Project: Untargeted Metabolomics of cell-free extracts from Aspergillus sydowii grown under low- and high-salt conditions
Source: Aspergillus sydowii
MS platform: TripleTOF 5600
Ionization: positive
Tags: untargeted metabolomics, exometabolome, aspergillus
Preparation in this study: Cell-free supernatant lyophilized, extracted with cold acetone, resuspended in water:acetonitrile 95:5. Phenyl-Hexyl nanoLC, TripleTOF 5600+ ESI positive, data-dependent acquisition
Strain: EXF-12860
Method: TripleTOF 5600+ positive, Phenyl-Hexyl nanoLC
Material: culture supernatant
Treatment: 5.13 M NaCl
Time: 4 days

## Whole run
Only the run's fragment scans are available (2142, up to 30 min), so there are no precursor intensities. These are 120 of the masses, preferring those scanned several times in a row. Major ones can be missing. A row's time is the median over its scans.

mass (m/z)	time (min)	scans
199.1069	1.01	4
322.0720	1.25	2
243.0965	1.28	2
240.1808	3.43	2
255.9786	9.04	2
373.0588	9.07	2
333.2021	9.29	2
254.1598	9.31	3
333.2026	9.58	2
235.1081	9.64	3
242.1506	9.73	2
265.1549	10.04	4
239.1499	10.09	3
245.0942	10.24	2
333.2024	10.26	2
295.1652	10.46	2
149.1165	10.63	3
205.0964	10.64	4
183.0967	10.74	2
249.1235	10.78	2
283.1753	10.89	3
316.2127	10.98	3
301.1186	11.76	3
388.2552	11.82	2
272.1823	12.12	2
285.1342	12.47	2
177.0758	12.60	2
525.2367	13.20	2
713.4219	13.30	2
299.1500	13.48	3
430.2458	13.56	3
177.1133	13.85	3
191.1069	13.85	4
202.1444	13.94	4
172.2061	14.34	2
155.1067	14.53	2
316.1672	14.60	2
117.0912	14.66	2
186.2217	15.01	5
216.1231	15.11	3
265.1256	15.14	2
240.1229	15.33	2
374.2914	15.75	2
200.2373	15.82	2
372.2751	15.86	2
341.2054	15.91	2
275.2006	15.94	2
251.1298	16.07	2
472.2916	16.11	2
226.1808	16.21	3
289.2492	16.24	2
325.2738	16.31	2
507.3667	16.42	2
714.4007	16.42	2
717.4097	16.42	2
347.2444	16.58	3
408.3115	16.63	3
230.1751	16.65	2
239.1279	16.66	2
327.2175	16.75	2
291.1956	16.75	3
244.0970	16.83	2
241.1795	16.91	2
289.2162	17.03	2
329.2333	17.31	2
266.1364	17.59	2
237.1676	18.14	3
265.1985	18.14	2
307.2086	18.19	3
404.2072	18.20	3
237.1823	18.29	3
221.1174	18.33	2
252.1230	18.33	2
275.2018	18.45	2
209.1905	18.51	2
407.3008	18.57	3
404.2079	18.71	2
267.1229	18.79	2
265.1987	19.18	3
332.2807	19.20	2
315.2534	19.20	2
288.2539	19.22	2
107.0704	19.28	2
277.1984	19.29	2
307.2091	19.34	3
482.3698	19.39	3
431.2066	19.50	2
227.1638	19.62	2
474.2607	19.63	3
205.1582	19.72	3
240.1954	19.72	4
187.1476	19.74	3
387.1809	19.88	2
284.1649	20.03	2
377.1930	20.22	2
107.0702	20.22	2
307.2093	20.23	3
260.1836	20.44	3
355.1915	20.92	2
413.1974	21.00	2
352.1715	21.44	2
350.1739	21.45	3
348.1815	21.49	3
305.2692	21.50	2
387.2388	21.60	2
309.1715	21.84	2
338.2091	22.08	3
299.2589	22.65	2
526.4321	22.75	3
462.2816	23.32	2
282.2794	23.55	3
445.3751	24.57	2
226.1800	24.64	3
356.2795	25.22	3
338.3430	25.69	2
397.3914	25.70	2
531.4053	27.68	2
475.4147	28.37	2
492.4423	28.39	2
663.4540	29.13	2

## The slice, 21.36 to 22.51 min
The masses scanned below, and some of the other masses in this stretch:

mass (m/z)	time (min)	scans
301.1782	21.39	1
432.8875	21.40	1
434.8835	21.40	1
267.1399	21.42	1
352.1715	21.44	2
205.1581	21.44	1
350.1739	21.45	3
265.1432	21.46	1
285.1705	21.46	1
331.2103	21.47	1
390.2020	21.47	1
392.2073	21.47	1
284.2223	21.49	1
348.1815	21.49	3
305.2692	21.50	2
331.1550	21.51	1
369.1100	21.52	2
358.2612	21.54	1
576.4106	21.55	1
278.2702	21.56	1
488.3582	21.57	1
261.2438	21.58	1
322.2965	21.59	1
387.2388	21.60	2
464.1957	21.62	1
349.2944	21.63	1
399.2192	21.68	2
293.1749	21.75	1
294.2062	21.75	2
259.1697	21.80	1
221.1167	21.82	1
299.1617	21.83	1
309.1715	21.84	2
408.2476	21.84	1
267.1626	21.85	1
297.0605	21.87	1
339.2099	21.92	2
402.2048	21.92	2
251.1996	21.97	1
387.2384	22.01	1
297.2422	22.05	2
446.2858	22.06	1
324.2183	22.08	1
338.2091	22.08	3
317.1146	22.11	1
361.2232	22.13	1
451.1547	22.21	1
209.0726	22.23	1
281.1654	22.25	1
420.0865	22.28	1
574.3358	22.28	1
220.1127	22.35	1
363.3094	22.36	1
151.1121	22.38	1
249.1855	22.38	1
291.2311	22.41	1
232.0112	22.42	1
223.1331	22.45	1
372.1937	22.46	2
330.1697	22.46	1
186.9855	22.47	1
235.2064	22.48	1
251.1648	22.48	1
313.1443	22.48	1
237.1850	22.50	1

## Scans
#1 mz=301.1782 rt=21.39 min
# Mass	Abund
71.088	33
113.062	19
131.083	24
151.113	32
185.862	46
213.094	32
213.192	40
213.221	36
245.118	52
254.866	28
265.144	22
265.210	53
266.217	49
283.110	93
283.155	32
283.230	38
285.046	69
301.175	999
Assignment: Low-mass fragments fit 151.113 C10H15O+. Formula: undetermined. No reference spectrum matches.

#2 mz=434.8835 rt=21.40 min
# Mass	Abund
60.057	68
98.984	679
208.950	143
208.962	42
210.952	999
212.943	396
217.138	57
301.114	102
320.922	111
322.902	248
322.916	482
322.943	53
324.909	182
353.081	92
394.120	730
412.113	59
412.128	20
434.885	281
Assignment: Likely inorganic or metal-containing ion.

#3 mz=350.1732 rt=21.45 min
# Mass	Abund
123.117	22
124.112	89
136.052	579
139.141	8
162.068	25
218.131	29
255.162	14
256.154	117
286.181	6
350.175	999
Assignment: Low-mass fragments fit 124.112 C8H14N+. Tentative formulas, best first: C15H29NO6P+ 0.13. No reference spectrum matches.

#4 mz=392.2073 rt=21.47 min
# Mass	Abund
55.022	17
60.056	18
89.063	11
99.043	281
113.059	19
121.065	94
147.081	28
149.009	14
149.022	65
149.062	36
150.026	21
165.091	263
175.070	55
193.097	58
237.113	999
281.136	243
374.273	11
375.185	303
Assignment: Likely formula C21H26O6 ([M+NH4]+, ion C21H30NO6+).
Peak formulas, by exact mass: 99.043 C5H7O2+; 121.065 C8H9O+; 165.091 C10H13O2+; 237.113 C13H17O4+
Chance of each structure for C21H26O6 [M+NH4]+: O=C(CCOCCOc1ccccc1)OCCOCCOc1ccccc1 (in silico) (15%); other (85%)

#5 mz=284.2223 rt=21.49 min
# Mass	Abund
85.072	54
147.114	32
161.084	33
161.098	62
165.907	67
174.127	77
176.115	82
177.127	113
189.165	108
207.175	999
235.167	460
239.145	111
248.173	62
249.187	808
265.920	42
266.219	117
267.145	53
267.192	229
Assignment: Composition C16H30NO3+; not identified further.
Peak formulas, by exact mass: 189.165 C14H21+; 207.175 C14H23O+ loss of C2H7NO2; 249.187 C16H25O2+ loss of H2O + NH3

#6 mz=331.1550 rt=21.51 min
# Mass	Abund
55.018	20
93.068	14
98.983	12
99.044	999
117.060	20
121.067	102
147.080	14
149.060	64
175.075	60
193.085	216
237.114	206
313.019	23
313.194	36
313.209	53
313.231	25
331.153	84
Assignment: Likely formula C19H22O5 ([M+H]+, ion C19H23O5+).
Peak formulas, by exact mass: 99.044 C5H7O2+; 149.060 C9H9O2+; 175.075 C11H11O2+; 237.114 C13H17O4+ loss of C6H6O; 331.153 C19H23O5+ (precursor)
Chance of each structure for C19H22O5 [M+H]+: O=C(CCOCCOc1ccccc1)OCCOc1ccccc1 (in silico) (21%); other (79%)

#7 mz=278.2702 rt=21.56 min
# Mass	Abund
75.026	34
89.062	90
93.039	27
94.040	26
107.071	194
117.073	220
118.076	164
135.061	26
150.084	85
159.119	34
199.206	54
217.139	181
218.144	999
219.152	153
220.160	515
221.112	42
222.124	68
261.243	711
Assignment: Neutral losses: NH3 to 261.243. Low-mass fragments fit 107.071 C4H11O3+. Formula: undetermined. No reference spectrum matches.

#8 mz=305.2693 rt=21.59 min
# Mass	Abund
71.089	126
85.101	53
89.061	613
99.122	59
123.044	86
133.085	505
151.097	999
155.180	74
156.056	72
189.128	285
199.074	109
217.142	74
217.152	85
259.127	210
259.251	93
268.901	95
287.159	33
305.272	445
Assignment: Likely formula C17H36O4 ([M+H]+, ion C17H37O4+). Likely class: Organooxygen compounds. This scan alone may not settle the call.
Peak formulas, by exact mass: 85.101 C6H13+; 151.097 C6H15O4+; 155.180 C11H23+; 305.272 C17H37O4+ (precursor)
Chance of each structure for C17H36O4 [M+H]+: 2-[2-(2-undecoxyethoxy)ethoxy]ethanol, CCCCCCCCCCCOCCOCCOCCO (39%); 2-[2-[2-(8-methyldecoxy)ethoxy]ethoxy]ethanol, CCC(C)CCCCCCCOCCOCCOCCO (4%); other (57%)

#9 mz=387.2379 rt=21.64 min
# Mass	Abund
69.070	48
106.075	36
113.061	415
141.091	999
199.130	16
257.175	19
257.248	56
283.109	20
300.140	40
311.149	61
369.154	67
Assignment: Ion formula probably C20H35O7+. This ion alone may not settle the call.
Peak formulas, by exact mass: 69.070 C5H9+; 113.061 C6H9O2+; 141.091 C8H13O2+; 257.248 C16H33O2+

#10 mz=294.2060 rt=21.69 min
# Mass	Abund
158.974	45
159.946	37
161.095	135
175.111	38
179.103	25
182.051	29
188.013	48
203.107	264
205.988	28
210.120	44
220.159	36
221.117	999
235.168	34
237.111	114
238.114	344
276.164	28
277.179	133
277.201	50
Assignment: Composition C17H28NO3+; not identified further.
Peak formulas, by exact mass: 161.095 C11H13O+; 221.117 C13H17O3+ loss of C4H11N; 277.179 C17H25O3+ loss of NH3

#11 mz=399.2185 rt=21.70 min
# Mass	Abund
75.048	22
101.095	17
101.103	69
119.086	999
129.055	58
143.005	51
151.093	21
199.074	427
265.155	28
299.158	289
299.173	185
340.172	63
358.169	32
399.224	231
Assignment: Ion formula probably C24H31O5+. This ion alone may not settle the call.
Peak formulas, by exact mass: 119.086 C9H11+; 129.055 C6H9O3+

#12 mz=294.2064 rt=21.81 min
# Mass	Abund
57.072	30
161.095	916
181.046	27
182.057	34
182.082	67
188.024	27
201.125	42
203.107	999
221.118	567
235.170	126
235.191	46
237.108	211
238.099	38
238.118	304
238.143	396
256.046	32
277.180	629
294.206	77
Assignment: Composition C17H28NO3+; not identified further. This scan alone may not settle the call.

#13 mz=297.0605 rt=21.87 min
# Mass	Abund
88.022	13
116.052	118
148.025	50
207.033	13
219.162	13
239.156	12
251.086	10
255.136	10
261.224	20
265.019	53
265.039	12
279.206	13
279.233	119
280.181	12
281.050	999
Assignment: Likely siloxane background ion.

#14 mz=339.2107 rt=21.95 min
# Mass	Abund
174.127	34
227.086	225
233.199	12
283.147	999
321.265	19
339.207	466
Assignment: Neutral losses: C4H8 to 283.147. Tentative formulas, best first: C26H27+ 0.81; C18H31N2O2S+ 0.17. If C26H27+: peaks explained: 283.147 C22H19+, 227.086 C18H11+. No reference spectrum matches.

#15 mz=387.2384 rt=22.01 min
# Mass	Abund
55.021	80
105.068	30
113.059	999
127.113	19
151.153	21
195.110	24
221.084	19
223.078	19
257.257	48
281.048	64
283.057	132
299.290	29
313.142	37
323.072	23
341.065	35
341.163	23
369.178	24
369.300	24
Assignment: Ion formula probably C20H35O7+.
Peak formulas, by exact mass: 113.059 C6H9O2+

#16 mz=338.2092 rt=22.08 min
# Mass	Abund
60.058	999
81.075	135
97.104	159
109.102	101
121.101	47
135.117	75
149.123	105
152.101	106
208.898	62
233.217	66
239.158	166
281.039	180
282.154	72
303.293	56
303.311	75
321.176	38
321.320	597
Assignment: Ion formula probably C17H28N3O4+. This spectrum alone may not be enough to confirm it.

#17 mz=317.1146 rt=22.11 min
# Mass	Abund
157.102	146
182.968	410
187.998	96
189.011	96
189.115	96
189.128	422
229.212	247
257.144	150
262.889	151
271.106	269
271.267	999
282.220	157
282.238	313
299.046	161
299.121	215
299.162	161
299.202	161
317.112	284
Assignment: Low-mass fragments fit 157.102 C12H13+. Formula: undetermined. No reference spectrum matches.

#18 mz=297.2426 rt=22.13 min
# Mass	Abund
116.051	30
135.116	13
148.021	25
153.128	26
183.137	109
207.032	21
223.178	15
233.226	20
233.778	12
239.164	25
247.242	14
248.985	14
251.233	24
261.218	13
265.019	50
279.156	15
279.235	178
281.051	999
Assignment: Ion formula probably C18H33O3+. This ion alone may not settle the call. Much of the strong signal is not assigned to this ion.

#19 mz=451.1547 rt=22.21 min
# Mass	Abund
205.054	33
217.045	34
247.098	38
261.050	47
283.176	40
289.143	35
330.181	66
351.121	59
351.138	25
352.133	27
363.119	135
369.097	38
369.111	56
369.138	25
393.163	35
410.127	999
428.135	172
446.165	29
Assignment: Tentative formulas, best first: C21H27N2O7S+ 0.09. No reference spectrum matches.

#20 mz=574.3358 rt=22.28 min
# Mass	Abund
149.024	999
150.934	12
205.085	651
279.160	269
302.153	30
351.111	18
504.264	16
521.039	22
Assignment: Tentative formulas, best first: C30H49NNaO8+ 0.20. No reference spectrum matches.

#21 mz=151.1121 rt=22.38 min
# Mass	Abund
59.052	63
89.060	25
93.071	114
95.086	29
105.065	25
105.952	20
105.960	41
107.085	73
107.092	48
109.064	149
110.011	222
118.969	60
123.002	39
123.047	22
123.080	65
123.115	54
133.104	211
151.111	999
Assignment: Neutral losses: C2H4 to 123.080, C3H6 to 109.064. Low-mass fragments fit 95.086 C7H11+, 93.071 C7H9+. Formula: undetermined. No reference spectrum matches.

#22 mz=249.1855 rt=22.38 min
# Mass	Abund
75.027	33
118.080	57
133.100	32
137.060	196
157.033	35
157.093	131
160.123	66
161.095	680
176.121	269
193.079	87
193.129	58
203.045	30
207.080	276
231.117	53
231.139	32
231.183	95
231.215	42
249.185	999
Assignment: Likely formula C16H24O2 ([M+H]+, ion C16H25O2+).

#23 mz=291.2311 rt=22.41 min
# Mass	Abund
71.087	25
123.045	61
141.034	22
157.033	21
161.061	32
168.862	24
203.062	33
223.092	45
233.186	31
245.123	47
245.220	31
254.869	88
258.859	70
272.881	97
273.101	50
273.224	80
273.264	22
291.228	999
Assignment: Low-mass fragments fit 123.045 C7H7O2+. Formula: undetermined. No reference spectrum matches.

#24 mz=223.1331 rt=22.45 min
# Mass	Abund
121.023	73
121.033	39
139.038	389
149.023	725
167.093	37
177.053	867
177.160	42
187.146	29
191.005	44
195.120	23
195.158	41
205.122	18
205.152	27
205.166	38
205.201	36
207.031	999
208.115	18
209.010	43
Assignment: Likely formula C13H18O3 ([M+H]+, ion C13H19O3+). Much of the strong signal is not assigned to this ion.

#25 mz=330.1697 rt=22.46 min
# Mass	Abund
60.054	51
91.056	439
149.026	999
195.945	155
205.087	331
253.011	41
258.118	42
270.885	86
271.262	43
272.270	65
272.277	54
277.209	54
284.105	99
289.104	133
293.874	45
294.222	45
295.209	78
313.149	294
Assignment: Low-mass fragments fit 91.056 C7H7+. Commonly read as 91.056 (benzyl or tropylium), though other structures fit. Tentative formulas, best first: C19H24NO4+ 0.26. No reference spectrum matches.

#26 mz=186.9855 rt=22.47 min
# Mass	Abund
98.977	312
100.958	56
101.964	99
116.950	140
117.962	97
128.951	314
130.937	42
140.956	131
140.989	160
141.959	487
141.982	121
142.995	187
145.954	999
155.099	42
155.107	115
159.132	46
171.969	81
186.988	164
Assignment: Likely inorganic or metal-containing ion.

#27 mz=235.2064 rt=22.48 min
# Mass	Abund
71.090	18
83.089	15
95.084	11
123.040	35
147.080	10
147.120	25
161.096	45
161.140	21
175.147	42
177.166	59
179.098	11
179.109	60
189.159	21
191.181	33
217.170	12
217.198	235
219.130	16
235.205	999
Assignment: Ion formula probably C16H27O+.

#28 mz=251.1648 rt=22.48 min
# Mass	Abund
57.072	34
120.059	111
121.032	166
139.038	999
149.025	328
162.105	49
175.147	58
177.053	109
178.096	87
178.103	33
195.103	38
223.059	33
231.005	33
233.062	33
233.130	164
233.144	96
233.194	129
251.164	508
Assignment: Likely formula C15H22O3 ([M+H]+, ion C15H23O3+).

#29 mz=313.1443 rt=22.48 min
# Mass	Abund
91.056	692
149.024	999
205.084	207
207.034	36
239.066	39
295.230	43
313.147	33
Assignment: Likely Benzyl butyl phthalate, CCCCOC(=O)c1ccccc1C(=O)OCc1ccccc1 or a close isomer (C19H20O4, [M+H]+). This scan alone may not settle the call.
Peak formulas, by exact mass: 149.024 C8H5O3+; 313.147 C19H21O4+ (precursor)

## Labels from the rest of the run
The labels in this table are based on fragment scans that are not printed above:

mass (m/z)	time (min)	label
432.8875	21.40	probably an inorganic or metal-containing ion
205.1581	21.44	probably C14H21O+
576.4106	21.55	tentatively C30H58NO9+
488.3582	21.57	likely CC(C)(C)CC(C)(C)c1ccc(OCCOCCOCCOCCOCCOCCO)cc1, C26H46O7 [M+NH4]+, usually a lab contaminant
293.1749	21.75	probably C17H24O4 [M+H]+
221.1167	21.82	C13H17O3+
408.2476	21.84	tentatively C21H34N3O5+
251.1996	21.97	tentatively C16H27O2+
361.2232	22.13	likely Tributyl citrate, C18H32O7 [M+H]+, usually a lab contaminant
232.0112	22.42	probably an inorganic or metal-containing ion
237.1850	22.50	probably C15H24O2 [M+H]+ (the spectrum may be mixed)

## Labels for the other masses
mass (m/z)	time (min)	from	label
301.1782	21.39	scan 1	not assigned
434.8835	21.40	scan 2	probably an inorganic or metal-containing ion
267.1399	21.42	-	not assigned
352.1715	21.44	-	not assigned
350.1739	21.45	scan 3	not assigned
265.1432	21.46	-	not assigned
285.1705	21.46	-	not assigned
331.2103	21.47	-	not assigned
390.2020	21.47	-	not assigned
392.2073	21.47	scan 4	probably C21H26O6 [M+NH4]+
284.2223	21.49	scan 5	C16H30NO3+
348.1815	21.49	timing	probably [M+NH4]+ of the molecule that gives 331.1550 (C19H22O5)
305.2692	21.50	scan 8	probably C17H36O4 [M+H]+
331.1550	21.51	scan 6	probably C19H22O5 [M+H]+
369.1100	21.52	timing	probably [M+K]+ of the molecule that gives 331.1550 (C19H22O5)
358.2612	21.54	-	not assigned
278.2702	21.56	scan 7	not assigned
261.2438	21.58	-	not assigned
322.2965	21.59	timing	probably [M+NH4]+ of the molecule that gives 305.2692 (C17H36O4)
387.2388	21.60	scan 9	tentatively C20H35O7+
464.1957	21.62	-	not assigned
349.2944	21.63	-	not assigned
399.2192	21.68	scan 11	tentatively C24H31O5+
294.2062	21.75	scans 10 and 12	C17H28NO3+
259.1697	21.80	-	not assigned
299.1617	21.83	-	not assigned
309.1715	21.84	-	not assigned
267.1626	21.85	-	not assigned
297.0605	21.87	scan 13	probably a siloxane background ion
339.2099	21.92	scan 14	not assigned
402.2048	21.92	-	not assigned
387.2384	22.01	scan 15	tentatively C20H35O7+
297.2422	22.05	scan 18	tentatively C18H33O3+ (the spectrum may be mixed)
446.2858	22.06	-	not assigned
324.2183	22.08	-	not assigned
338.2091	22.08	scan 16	tentatively C17H28N3O4+
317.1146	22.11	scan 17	not assigned
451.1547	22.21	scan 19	not assigned
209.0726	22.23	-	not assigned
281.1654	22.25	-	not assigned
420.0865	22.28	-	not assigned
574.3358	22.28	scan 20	not assigned
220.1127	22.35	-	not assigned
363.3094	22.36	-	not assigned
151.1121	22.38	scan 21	not assigned
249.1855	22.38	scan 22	probably C16H24O2 [M+H]+
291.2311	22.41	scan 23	not assigned
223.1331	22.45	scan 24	probably C13H18O3 [M+H]+ (the spectrum may be mixed)
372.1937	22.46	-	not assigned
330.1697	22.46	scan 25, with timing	probably [M+NH4]+ of the molecule that gives 313.1443 (likely Benzyl butyl phthalate or an isomer), usually a lab contaminant
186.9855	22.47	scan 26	probably an inorganic or metal-containing ion
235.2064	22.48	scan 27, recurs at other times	tentatively C16H27O+ (perhaps background, or a peak's tail)
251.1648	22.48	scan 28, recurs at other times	probably C15H22O3 [M+H]+ (perhaps background, or a peak's tail)
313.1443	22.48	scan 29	likely Benzyl butyl phthalate or an isomer, C19H20O4 [M+H]+, usually a lab contaminant

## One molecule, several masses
- At 21.50 min, 2 masses probably come from one molecule, C17H36O4: 305.2692 [M+H]+ and 322.2965 [M+NH4]+.
- At 21.51 min, 3 masses probably come from one molecule, C19H22O5: 331.1550 [M+H]+, 348.1815 [M+NH4]+ and 369.1100 [M+K]+.
- At 22.48 min, 2 masses probably come from one molecule, likely Benzyl butyl phthalate or an isomer (C19H20O4), usually a lab contaminant: 313.1443 [M+H]+ and 330.1697 [M+NH4]+.